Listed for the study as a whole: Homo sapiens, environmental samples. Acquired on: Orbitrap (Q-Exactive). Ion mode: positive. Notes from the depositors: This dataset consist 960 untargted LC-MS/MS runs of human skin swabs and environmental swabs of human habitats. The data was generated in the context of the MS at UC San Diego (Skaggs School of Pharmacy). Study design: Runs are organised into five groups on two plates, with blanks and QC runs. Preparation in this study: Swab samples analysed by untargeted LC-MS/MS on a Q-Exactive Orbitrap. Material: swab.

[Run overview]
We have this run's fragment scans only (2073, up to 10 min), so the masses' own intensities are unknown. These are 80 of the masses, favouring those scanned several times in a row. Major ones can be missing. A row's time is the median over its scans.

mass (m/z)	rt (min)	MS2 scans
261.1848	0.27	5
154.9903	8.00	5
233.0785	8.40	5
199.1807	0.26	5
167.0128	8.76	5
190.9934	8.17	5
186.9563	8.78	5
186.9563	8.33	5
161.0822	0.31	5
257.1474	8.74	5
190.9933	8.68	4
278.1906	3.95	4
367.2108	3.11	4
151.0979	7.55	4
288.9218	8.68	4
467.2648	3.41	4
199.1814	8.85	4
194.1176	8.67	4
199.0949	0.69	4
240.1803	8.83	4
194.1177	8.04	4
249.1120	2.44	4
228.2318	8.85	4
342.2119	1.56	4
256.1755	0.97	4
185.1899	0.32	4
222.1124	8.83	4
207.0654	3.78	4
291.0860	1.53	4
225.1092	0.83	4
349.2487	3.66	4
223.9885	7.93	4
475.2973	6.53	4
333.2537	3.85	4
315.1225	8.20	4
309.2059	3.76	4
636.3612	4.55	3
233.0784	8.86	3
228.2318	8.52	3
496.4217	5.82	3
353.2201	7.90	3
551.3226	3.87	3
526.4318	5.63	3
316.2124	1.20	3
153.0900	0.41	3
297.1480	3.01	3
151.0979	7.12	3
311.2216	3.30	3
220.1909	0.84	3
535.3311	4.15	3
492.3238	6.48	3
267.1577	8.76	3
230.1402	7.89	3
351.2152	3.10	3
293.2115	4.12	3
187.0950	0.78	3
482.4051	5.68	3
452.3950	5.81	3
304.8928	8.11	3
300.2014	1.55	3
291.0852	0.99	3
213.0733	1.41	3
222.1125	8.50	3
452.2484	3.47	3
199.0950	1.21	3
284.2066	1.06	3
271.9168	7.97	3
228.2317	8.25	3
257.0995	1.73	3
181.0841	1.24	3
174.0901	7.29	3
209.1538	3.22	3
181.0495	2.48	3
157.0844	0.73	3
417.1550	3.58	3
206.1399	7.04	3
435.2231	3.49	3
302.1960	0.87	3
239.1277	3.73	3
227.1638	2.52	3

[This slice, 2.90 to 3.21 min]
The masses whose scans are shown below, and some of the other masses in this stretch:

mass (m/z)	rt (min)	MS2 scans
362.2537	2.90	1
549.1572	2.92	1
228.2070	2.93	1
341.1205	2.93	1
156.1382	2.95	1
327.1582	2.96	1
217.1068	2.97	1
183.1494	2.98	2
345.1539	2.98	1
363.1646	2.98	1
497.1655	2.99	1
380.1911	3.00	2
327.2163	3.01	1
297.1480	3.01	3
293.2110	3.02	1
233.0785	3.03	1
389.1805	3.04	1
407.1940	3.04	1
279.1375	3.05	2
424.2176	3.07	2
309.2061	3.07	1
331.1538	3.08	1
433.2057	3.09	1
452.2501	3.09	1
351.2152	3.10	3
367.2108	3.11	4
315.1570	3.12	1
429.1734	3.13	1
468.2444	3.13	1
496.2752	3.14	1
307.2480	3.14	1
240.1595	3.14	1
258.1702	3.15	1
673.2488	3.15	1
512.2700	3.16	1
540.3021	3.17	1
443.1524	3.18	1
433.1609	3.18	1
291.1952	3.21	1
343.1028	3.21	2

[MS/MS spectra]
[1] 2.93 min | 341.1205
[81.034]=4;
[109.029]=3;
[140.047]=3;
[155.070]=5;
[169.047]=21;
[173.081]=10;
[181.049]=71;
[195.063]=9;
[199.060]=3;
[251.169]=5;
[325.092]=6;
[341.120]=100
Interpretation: Ion formula probably C14H22NaO8+. Confidence 0.65.
Peaks: m/z 341.120 precursor; m/z 325.092 C13H18NaO8+ (CH4 lost); m/z 199.060 C9H11O5+; m/z 195.063 C8H12NaO4+; m/z 181.049 C9H9O4+; m/z 173.081 C8H13O4+; m/z 169.047 C6H10NaO4+; m/z 155.070 C8H11O3+; m/z 109.029 C6H5O2+; m/z 81.034 C5H5O+

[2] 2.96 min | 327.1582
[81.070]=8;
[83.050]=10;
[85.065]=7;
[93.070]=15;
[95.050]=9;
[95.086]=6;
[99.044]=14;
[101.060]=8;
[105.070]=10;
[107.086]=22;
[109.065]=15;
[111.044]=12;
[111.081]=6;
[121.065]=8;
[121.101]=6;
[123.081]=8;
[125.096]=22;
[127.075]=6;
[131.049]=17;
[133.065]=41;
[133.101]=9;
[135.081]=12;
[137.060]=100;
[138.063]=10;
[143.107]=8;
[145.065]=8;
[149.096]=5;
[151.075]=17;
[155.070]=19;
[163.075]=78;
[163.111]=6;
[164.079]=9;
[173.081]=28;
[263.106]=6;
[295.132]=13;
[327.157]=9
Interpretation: Ion formula C20H23O4+; adduct and structure open. Confidence 1.00.
Peaks: m/z 327.157 precursor; m/z 295.132 C19H19O3+ (CH4O lost); m/z 263.106 C18H15O2+; m/z 173.081 C8H13O4+; m/z 163.111 C11H15O+; m/z 163.075 C10H11O2+; m/z 155.070 C8H11O3+; m/z 151.075 C9H11O2+; m/z 149.096 C10H13O+; m/z 145.065 C10H9O+; m/z 143.107 C8H15O2+; m/z 137.060 C8H9O2+; m/z 135.081 C9H11O+; m/z 133.065 C9H9O+; m/z 131.049 C9H7O+; m/z 127.075 C7H11O2+; m/z 125.096 C8H13O+; m/z 123.081 C8H11O+; m/z 121.101 C9H13+; m/z 121.065 C8H9O+; m/z 111.081 C7H11O+; m/z 111.044 C6H7O2+; m/z 109.065 C7H9O+; m/z 107.086 C8H11+; m/z 105.070 C8H9+; m/z 101.060 C5H9O2+; m/z 99.044 C5H7O2+; m/z 95.086 C7H11+; m/z 95.050 C6H7O+; m/z 93.070 C7H9+; m/z 85.065 C5H9O+; m/z 83.050 C5H7O+; m/z 81.070 C6H9+

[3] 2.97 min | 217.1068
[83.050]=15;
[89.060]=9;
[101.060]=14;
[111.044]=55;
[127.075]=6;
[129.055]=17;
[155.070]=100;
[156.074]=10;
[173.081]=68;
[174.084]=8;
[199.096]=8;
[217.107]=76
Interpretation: Ion formula C10H17O5+; adduct and structure open. May be an in-source fragment. Confidence 0.99.
Peaks: m/z 217.107 precursor; m/z 199.096 C10H15O4+ (H2O lost); m/z 173.081 C8H13O4+ (C2H4O lost); m/z 155.070 C8H11O3+ (C2H6O2 lost); m/z 129.055 C6H9O3+ (C4H8O2 lost); m/z 127.075 C7H11O2+ (C3H6O3 lost); m/z 111.044 C6H7O2+; m/z 101.060 C5H9O2+; m/z 89.060 C4H9O2+; m/z 83.050 C5H7O+

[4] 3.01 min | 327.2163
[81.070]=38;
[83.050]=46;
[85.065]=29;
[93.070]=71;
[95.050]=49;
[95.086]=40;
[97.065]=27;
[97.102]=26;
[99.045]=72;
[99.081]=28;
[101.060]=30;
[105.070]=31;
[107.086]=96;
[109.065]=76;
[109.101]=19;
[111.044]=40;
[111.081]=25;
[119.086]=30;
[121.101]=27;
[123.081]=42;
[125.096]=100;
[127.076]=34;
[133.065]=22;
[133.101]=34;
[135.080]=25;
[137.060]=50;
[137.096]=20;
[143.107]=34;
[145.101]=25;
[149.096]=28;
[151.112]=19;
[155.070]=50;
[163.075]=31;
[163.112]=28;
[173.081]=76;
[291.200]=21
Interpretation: C18H31O5+; most likely C18H30O5 as [M+H]+. No structure assigned. Confidence 0.94.
Peaks: m/z 173.081 C8H13O4+; m/z 163.112 C11H15O+; m/z 163.075 C10H11O2+; m/z 155.070 C8H11O3+; m/z 151.112 C10H15O+; m/z 149.096 C10H13O+; m/z 145.101 C11H13+; m/z 143.107 C8H15O2+; m/z 137.096 C9H13O+; m/z 137.060 C8H9O2+; m/z 135.080 C9H11O+; m/z 133.065 C9H9O+; m/z 127.076 C7H11O2+; m/z 125.096 C8H13O+; m/z 123.081 C8H11O+; m/z 121.101 C9H13+; m/z 119.086 C9H11+; m/z 111.081 C7H11O+; m/z 111.044 C6H7O2+; m/z 109.101 C8H13+; m/z 109.065 C7H9O+; m/z 107.086 C8H11+; m/z 105.070 C8H9+; m/z 101.060 C5H9O2+; m/z 99.081 C6H11O+; m/z 99.045 C5H7O2+; m/z 97.102 C7H13+; m/z 97.065 C6H9O+; m/z 95.086 C7H11+; m/z 95.050 C6H7O+; m/z 93.070 C7H9+; m/z 85.065 C5H9O+; m/z 83.050 C5H7O+; m/z 81.070 C6H9+

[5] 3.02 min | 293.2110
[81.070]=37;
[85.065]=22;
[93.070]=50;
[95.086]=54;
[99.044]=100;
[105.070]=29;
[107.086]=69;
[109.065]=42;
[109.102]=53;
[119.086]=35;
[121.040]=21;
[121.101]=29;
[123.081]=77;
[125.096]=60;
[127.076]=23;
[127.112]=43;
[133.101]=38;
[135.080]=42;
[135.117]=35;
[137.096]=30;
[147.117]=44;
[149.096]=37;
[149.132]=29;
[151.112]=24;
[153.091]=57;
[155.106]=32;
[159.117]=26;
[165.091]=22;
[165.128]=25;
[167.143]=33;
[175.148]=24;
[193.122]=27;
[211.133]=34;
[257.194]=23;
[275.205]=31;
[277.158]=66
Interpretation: Ion formula C18H29O3+; adduct and structure open. Confidence 1.00.
Peaks: m/z 211.133 C12H19O3+ (C6H10 lost); m/z 193.122 C12H17O2+; m/z 175.148 C13H19+; m/z 167.143 C11H19O+; m/z 165.128 C11H17O+; m/z 165.091 C10H13O2+; m/z 159.117 C12H15+; m/z 155.106 C9H15O2+; m/z 153.091 C9H13O2+; m/z 151.112 C10H15O+; m/z 149.132 C11H17+; m/z 149.096 C10H13O+; m/z 147.117 C11H15+; m/z 137.096 C9H13O+; m/z 135.117 C10H15+; m/z 135.080 C9H11O+; m/z 127.112 C8H15O+; m/z 127.076 C7H11O2+; m/z 125.096 C8H13O+; m/z 123.081 C8H11O+; m/z 121.101 C9H13+; m/z 119.086 C9H11+; m/z 109.102 C8H13+; m/z 109.065 C7H9O+; m/z 107.086 C8H11+; m/z 105.070 C8H9+; m/z 99.044 C5H7O2+; m/z 95.086 C7H11+; m/z 93.070 C7H9+; m/z 85.065 C5H9O+; m/z 81.070 C6H9+

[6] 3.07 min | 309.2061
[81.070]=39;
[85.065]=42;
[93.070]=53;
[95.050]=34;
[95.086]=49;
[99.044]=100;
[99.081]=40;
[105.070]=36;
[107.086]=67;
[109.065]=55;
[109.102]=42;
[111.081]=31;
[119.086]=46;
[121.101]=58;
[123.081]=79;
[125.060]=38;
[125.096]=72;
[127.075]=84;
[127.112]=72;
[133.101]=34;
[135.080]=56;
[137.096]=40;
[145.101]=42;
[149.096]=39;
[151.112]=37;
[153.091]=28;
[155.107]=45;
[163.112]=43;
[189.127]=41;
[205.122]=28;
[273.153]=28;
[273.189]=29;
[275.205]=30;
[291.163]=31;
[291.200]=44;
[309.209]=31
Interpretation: Ion formula C18H29O4+; adduct and structure open. Confidence 1.00.
Peaks: m/z 309.209 precursor; m/z 205.122 C13H17O2+; m/z 189.127 C13H17O+; m/z 163.112 C11H15O+; m/z 155.107 C9H15O2+; m/z 153.091 C9H13O2+; m/z 151.112 C10H15O+; m/z 149.096 C10H13O+; m/z 145.101 C11H13+; m/z 137.096 C9H13O+; m/z 135.080 C9H11O+; m/z 127.112 C8H15O+; m/z 127.075 C7H11O2+; m/z 125.096 C8H13O+; m/z 125.060 C7H9O2+; m/z 123.081 C8H11O+; m/z 121.101 C9H13+; m/z 119.086 C9H11+; m/z 111.081 C7H11O+; m/z 109.102 C8H13+; m/z 109.065 C7H9O+; m/z 107.086 C8H11+; m/z 105.070 C8H9+; m/z 99.081 C6H11O+; m/z 99.044 C5H7O2+; m/z 95.086 C7H11+; m/z 95.050 C6H7O+; m/z 93.070 C7H9+; m/z 85.065 C5H9O+; m/z 81.070 C6H9+

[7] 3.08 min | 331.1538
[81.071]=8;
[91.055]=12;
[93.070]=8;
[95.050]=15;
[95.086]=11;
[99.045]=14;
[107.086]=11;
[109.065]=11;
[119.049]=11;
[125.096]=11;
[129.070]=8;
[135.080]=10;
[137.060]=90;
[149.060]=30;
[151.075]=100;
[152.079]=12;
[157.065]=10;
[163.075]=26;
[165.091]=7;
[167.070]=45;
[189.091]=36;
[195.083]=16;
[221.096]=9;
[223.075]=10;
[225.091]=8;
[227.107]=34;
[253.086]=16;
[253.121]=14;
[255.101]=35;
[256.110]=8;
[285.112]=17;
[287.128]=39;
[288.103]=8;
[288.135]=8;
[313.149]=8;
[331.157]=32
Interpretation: C19H23O5+; most likely C19H22O5 as [M+H]+. No structure assigned. Confidence 0.94.
Peaks: m/z 331.157 precursor; m/z 287.128 C17H19O4+ (C2H4O lost); m/z 285.112 C17H17O4+ (C2H6O lost); m/z 255.101 C16H15O3+ (C3H8O2 lost); m/z 253.121 C17H17O2+ (C2H6O3 lost); m/z 253.086 C16H13O3+; m/z 227.107 C15H15O2+; m/z 225.091 C15H13O2+; m/z 221.096 C16H13O+; m/z 189.091 C12H13O2+; m/z 167.070 C9H11O3+; m/z 165.091 C10H13O2+; m/z 163.075 C10H11O2+; m/z 157.065 C11H9O+; m/z 151.075 C9H11O2+; m/z 149.060 C9H9O2+; m/z 137.060 C8H9O2+; m/z 135.080 C9H11O+; m/z 129.070 C10H9+; m/z 125.096 C8H13O+; m/z 119.049 C8H7O+; m/z 109.065 C7H9O+; m/z 107.086 C8H11+; m/z 99.045 C5H7O2+; m/z 95.086 C7H11+; m/z 95.050 C6H7O+; m/z 93.070 C7H9+; m/z 91.055 C7H7+; m/z 81.071 C6H9+

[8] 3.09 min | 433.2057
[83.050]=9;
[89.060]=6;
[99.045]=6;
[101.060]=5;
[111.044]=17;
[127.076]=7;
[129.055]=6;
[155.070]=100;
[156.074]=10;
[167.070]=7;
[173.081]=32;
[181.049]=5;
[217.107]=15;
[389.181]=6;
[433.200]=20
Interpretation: Tentatively 1,4,7,14,17,20-hexaoxacyclohexacosane-8,13,21,26-tetrone, O=C1CCCCC(=O)OCCOCCOC(=O)CCCCC(=O)OCCOCCO1 (C20H32O10, [M+H]+). Confidence 0.64. Likely class: Carboxylic acids and derivatives.
Peaks: m/z 389.181 C18H29O9+ (C2H4O lost); m/z 217.107 C10H17O5+; m/z 181.049 C9H9O4+; m/z 173.081 C8H13O4+; m/z 167.070 C9H11O3+; m/z 155.070 C8H11O3+; m/z 129.055 C6H9O3+; m/z 127.076 C7H11O2+; m/z 111.044 C6H7O2+; m/z 101.060 C5H9O2+; m/z 99.045 C5H7O2+; m/z 89.060 C4H9O2+; m/z 83.050 C5H7O+
Possible structures for C20H32O10 [M+H]+ (probability): 1,4,7,14,17,20-hexaoxacyclohexacosane-8,13,21,26-tetrone, O=C1CCCCC(=O)OCCOCCOC(=O)CCCCC(=O)OCCOCCO1 64%; none of these 36%

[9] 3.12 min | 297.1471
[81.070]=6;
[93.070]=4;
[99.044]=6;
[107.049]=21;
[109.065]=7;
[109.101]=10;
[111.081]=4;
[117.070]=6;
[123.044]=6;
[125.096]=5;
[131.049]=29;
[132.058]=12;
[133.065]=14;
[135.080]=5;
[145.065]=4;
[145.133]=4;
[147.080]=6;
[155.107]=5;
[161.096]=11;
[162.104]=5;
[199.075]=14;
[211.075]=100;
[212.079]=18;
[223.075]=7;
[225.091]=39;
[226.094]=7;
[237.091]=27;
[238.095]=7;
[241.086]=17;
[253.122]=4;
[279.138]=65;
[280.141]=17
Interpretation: C19H21O3+; most likely C19H20O3 as [M+H]+. No structure assigned. Confidence 0.98.
Peaks: m/z 279.138 C19H19O2+ (H2O lost); m/z 253.122 C17H17O2+ (C2H4O lost); m/z 241.086 C15H13O3+ (C4H8 lost); m/z 237.091 C16H13O2+ (C3H8O lost); m/z 225.091 C15H13O2+ (C4H8O lost); m/z 223.075 C15H11O2+ (C4H10O lost); m/z 211.075 C14H11O2+ (C5H10O lost); m/z 199.075 C13H11O2+ (C6H10O lost); m/z 161.096 C11H13O+; m/z 155.107 C9H15O2+; m/z 147.080 C10H11O+; m/z 145.065 C10H9O+; m/z 135.080 C9H11O+; m/z 133.065 C9H9O+; m/z 132.058 C9H8O+•; m/z 131.049 C9H7O+; m/z 125.096 C8H13O+; m/z 123.044 C7H7O2+; m/z 117.070 C9H9+; m/z 111.081 C7H11O+; m/z 109.101 C8H13+; m/z 109.065 C7H9O+; m/z 107.049 C7H7O+; m/z 99.044 C5H7O2+; m/z 93.070 C7H9+; m/z 81.070 C6H9+
Possible structures for C19H20O3 [M+H]+ (probability): Acerogenin L, O=C1CCCCc2ccc(cc2)Oc2cc(ccc2O)CC1 6%; Oc1ccc2cc1Oc1ccc(cc1)CCC(O)CCC=C2 (in silico) 4%; none of these 90%

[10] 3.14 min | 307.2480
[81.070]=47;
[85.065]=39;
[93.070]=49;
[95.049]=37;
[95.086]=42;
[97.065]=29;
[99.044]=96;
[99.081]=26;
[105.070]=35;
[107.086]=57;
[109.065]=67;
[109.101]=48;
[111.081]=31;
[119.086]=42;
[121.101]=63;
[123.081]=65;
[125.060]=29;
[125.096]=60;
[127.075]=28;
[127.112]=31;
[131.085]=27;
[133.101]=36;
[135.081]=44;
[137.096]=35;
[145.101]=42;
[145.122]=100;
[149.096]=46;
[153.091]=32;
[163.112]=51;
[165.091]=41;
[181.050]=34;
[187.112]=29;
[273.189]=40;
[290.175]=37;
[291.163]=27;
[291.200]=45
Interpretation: Ranked ion formulas (unconfirmed): C16H35O5+ 0.74. Top candidate: [M+H]+ of C16H34O5. Assuming C16H35O5+: fragment formulas: 163.112 C11H15O+, 153.091 C9H13O2+, 149.096 C10H13O+, 145.122 C8H17O2+, 145.101 C11H13+, 137.096 C9H13O+, 135.081 C9H11O+, 131.085 C10H11+, 127.112 C8H15O+, 127.075 C7H11O2+, 125.096 C8H13O+, 125.060 C7H9O2+, 123.081 C8H11O+, 121.101 C9H13+, 119.086 C9H11+, 111.081 C7H11O+, 109.101 C8H13+, 109.065 C7H9O+, 107.086 C8H11+, 105.070 C8H9+, 99.081 C6H11O+, 99.044 C5H7O2+, 97.065 C6H9O+, 95.086 C7H11+, 95.049 C6H7O+, 93.070 C7H9+, 85.065 C5H9O+, 81.070 C6H9+. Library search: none.

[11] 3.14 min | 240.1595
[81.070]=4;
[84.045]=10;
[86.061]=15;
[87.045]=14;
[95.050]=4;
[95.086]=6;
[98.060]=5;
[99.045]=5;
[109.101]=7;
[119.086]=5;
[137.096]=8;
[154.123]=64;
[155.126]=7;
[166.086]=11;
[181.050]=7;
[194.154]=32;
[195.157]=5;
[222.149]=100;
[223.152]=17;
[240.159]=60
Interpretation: Ion formula C13H22NO3+; adduct and structure open. Confidence 1.00.
Peaks: m/z 240.159 precursor; m/z 222.149 C13H20NO2+ (H2O lost); m/z 194.154 C12H20NO+ (CH2O2 lost); m/z 166.086 C9H12NO2+ (C4H10O lost); m/z 154.123 C9H16NO+ (C4H6O2 lost); m/z 137.096 C9H13O+; m/z 119.086 C9H11+; m/z 109.101 C8H13+; m/z 99.045 C5H7O2+; m/z 98.060 C5H8NO+; m/z 95.086 C7H11+; m/z 95.050 C6H7O+; m/z 87.045 C4H7O2+; m/z 86.061 C4H8NO+; m/z 84.045 C4H6NO+; m/z 81.070 C6H9+

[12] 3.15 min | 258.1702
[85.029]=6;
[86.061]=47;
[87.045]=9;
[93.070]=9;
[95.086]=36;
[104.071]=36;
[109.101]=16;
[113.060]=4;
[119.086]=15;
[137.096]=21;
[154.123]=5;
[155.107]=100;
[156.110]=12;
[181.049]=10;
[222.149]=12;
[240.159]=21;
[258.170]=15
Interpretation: C13H24NO4+; most likely C13H23NO4 as [M+H]+. No structure assigned. Confidence 0.89.
Peaks: m/z 258.170 precursor; m/z 240.159 C13H22NO3+ (H2O lost); m/z 222.149 C13H20NO2+ (2 H2O lost); m/z 155.107 C9H15O2+; m/z 154.123 C9H16NO+; m/z 137.096 C9H13O+; m/z 119.086 C9H11+; m/z 113.060 C6H9O2+; m/z 109.101 C8H13+; m/z 104.071 C4H10NO2+; m/z 95.086 C7H11+; m/z 93.070 C7H9+; m/z 87.045 C4H7O2+; m/z 86.061 C4H8NO+; m/z 85.029 C4H5O2+

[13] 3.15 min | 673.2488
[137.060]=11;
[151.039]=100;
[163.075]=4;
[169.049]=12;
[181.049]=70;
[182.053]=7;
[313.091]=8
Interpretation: Ion formula C34H41O14+; adduct and structure open. Confidence 0.97.
Peaks: m/z 313.091 C14H17O8+; m/z 181.049 C9H9O4+; m/z 169.049 C8H9O4+; m/z 163.075 C10H11O2+; m/z 151.039 C8H7O3+; m/z 137.060 C8H9O2+

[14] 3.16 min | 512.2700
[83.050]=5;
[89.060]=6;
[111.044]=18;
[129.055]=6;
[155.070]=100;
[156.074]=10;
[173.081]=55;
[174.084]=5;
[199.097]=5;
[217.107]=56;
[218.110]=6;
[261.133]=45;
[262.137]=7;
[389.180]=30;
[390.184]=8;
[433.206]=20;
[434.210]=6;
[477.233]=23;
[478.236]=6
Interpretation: Ion formula probably C22H42NO12+. Confidence 0.55.
Peaks: m/z 477.233 C22H37O11+ (H2O + NH3 lost); m/z 433.206 C20H33O10+; m/z 261.133 C12H21O6+; m/z 217.107 C10H17O5+; m/z 199.097 C10H15O4+; m/z 173.081 C8H13O4+; m/z 155.070 C8H11O3+; m/z 129.055 C6H9O3+; m/z 111.044 C6H7O2+; m/z 89.060 C4H9O2+; m/z 83.050 C5H7O+
Possible structures for C22H38O12 [M+NH4]+ (probability): O=C(CCCCC(=O)OCCOC(=O)CCCCC(=O)OCCOCCO)OCCOCCO (in silico) 15%; none of these 85%

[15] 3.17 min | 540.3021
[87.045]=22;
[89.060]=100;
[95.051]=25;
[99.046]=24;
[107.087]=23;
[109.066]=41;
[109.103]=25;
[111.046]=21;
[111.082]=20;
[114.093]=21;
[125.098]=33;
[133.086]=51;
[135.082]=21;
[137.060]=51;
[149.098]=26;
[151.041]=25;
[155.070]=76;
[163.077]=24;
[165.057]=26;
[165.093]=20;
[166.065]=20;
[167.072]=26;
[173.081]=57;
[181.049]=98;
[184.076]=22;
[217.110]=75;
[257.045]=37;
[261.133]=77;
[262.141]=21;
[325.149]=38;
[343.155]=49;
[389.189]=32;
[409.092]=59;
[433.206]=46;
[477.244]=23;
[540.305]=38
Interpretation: Ion formula probably C24H46NO12+. Confidence 0.53.
Peaks: m/z 540.305 precursor; m/z 325.149 C13H25O9+; m/z 261.133 C12H21O6+; m/z 257.045 C14H9O5+; m/z 217.110 C13H15NO2+•; m/z 184.076 C12H10NO+; m/z 181.049 C9H9O4+; m/z 173.081 C8H13O4+; m/z 167.072 C12H9N+•; m/z 166.065 C12H8N+; m/z 165.057 C12H7N+•; m/z 155.070 C8H11O3+; m/z 137.060 C8H9O2+; m/z 89.060 C4H9O2+

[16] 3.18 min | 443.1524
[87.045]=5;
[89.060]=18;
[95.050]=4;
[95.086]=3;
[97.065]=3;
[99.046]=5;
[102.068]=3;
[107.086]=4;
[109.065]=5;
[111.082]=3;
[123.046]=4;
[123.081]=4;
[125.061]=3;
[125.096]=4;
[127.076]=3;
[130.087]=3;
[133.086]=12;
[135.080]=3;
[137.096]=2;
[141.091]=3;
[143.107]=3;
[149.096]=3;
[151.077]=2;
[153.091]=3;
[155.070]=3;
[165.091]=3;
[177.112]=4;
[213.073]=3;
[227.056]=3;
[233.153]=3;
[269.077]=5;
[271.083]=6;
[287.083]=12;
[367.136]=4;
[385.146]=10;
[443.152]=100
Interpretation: By mass alone: 155.070 C8H11O3+, 141.091 C8H13O2+, 130.087 C6H12NO2+, 127.076 C7H11O2+, 125.096 C8H13O+, 123.081 C8H11O+, 109.065 C7H9O+, 107.086 C8H11+, 97.065 C6H9O+, 95.086 C7H11+, 95.050 C6H7O+, 89.060 C4H9O2+, 87.045 C4H7O2+. Possible markers: 89.060 (polyethylene glycol unit). Formula: undetermined. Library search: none.

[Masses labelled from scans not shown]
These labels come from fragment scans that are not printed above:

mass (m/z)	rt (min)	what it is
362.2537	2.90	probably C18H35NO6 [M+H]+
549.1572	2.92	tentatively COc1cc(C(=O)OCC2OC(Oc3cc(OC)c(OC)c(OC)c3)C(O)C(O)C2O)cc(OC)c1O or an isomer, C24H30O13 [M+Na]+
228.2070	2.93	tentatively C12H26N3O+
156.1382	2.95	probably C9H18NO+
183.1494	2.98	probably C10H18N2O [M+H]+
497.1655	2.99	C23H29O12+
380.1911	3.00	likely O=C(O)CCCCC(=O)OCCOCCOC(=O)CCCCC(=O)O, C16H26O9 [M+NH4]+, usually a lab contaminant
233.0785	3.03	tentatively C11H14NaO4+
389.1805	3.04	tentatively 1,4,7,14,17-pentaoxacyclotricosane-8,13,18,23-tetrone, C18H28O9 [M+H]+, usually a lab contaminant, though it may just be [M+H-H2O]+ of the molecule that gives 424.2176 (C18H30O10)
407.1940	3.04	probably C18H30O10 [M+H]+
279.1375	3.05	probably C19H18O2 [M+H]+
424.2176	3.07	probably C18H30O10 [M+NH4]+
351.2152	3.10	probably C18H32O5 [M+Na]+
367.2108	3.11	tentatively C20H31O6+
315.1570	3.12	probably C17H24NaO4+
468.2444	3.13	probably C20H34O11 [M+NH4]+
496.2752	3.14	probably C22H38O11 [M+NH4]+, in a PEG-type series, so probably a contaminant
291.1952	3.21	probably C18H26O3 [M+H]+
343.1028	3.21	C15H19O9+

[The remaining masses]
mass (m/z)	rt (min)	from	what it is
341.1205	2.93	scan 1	tentatively C14H22NaO8+
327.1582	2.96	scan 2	C20H23O4+
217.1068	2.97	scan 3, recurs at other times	C10H17O5+ (perhaps background, or a peak's tail)
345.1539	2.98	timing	probably [M+H-H2O]+ of the molecule that gives 380.1911 (likely O=C(O)CCCCC(=O)OCCOCCOC(=O)CCCCC(=O)O), usually a lab contaminant
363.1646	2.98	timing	probably [M+H]+ of the molecule that gives 380.1911 (likely O=C(O)CCCCC(=O)OCCOCCOC(=O)CCCCC(=O)O), usually a lab contaminant
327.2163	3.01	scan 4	probably C18H30O5 [M+H]+
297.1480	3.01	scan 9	probably C19H20O3 [M+H]+
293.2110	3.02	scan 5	C18H29O3+
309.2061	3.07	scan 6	C18H29O4+
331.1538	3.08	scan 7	probably C19H22O5 [M+H]+
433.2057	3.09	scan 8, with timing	tentatively 1,4,7,14,17,20-hexaoxacyclohexacosane-8,13,21,26-tetrone, C20H32O10 [M+H]+, usually a lab contaminant, though it may just be [M+H-H2O]+ of the molecule that gives 468.2444 (C20H34O11)
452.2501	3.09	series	likely an ethoxylated polymer, one of a series 44.026 Da apart in neutral mass
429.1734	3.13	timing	probably [M+Na]+ of the molecule that gives 424.2176 (C18H30O10)
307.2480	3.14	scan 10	unassigned
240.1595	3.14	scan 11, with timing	probably [M+H-H2O]+ of the molecule that gives 258.1702 (C13H23NO4)
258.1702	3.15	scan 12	probably C13H23NO4 [M+H]+
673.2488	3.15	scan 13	C34H41O14+
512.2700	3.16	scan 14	tentatively C22H42NO12+
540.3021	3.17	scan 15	tentatively C24H46NO12+, in a PEG-type series, so probably a contaminant
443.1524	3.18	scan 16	unassigned
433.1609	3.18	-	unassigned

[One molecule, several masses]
- At 3.00 min, 3 masses probably come from one molecule, likely O=C(O)CCCCC(=O)OCCOCCOC(=O)CCCCC(=O)O (C16H26O9), usually a lab contaminant: 380.1911 [M+NH4]+, 363.1646 [M+H]+ and 345.1539 [M+H-H2O]+.
- At 3.07 min, 2 masses probably come from one molecule, C18H30O10: 424.2176 [M+NH4]+ and 429.1734 [M+Na]+.
- At 3.15 min, 2 masses probably come from one molecule, C13H23NO4: 258.1702 [M+H]+ and 240.1595 [M+H-H2O]+.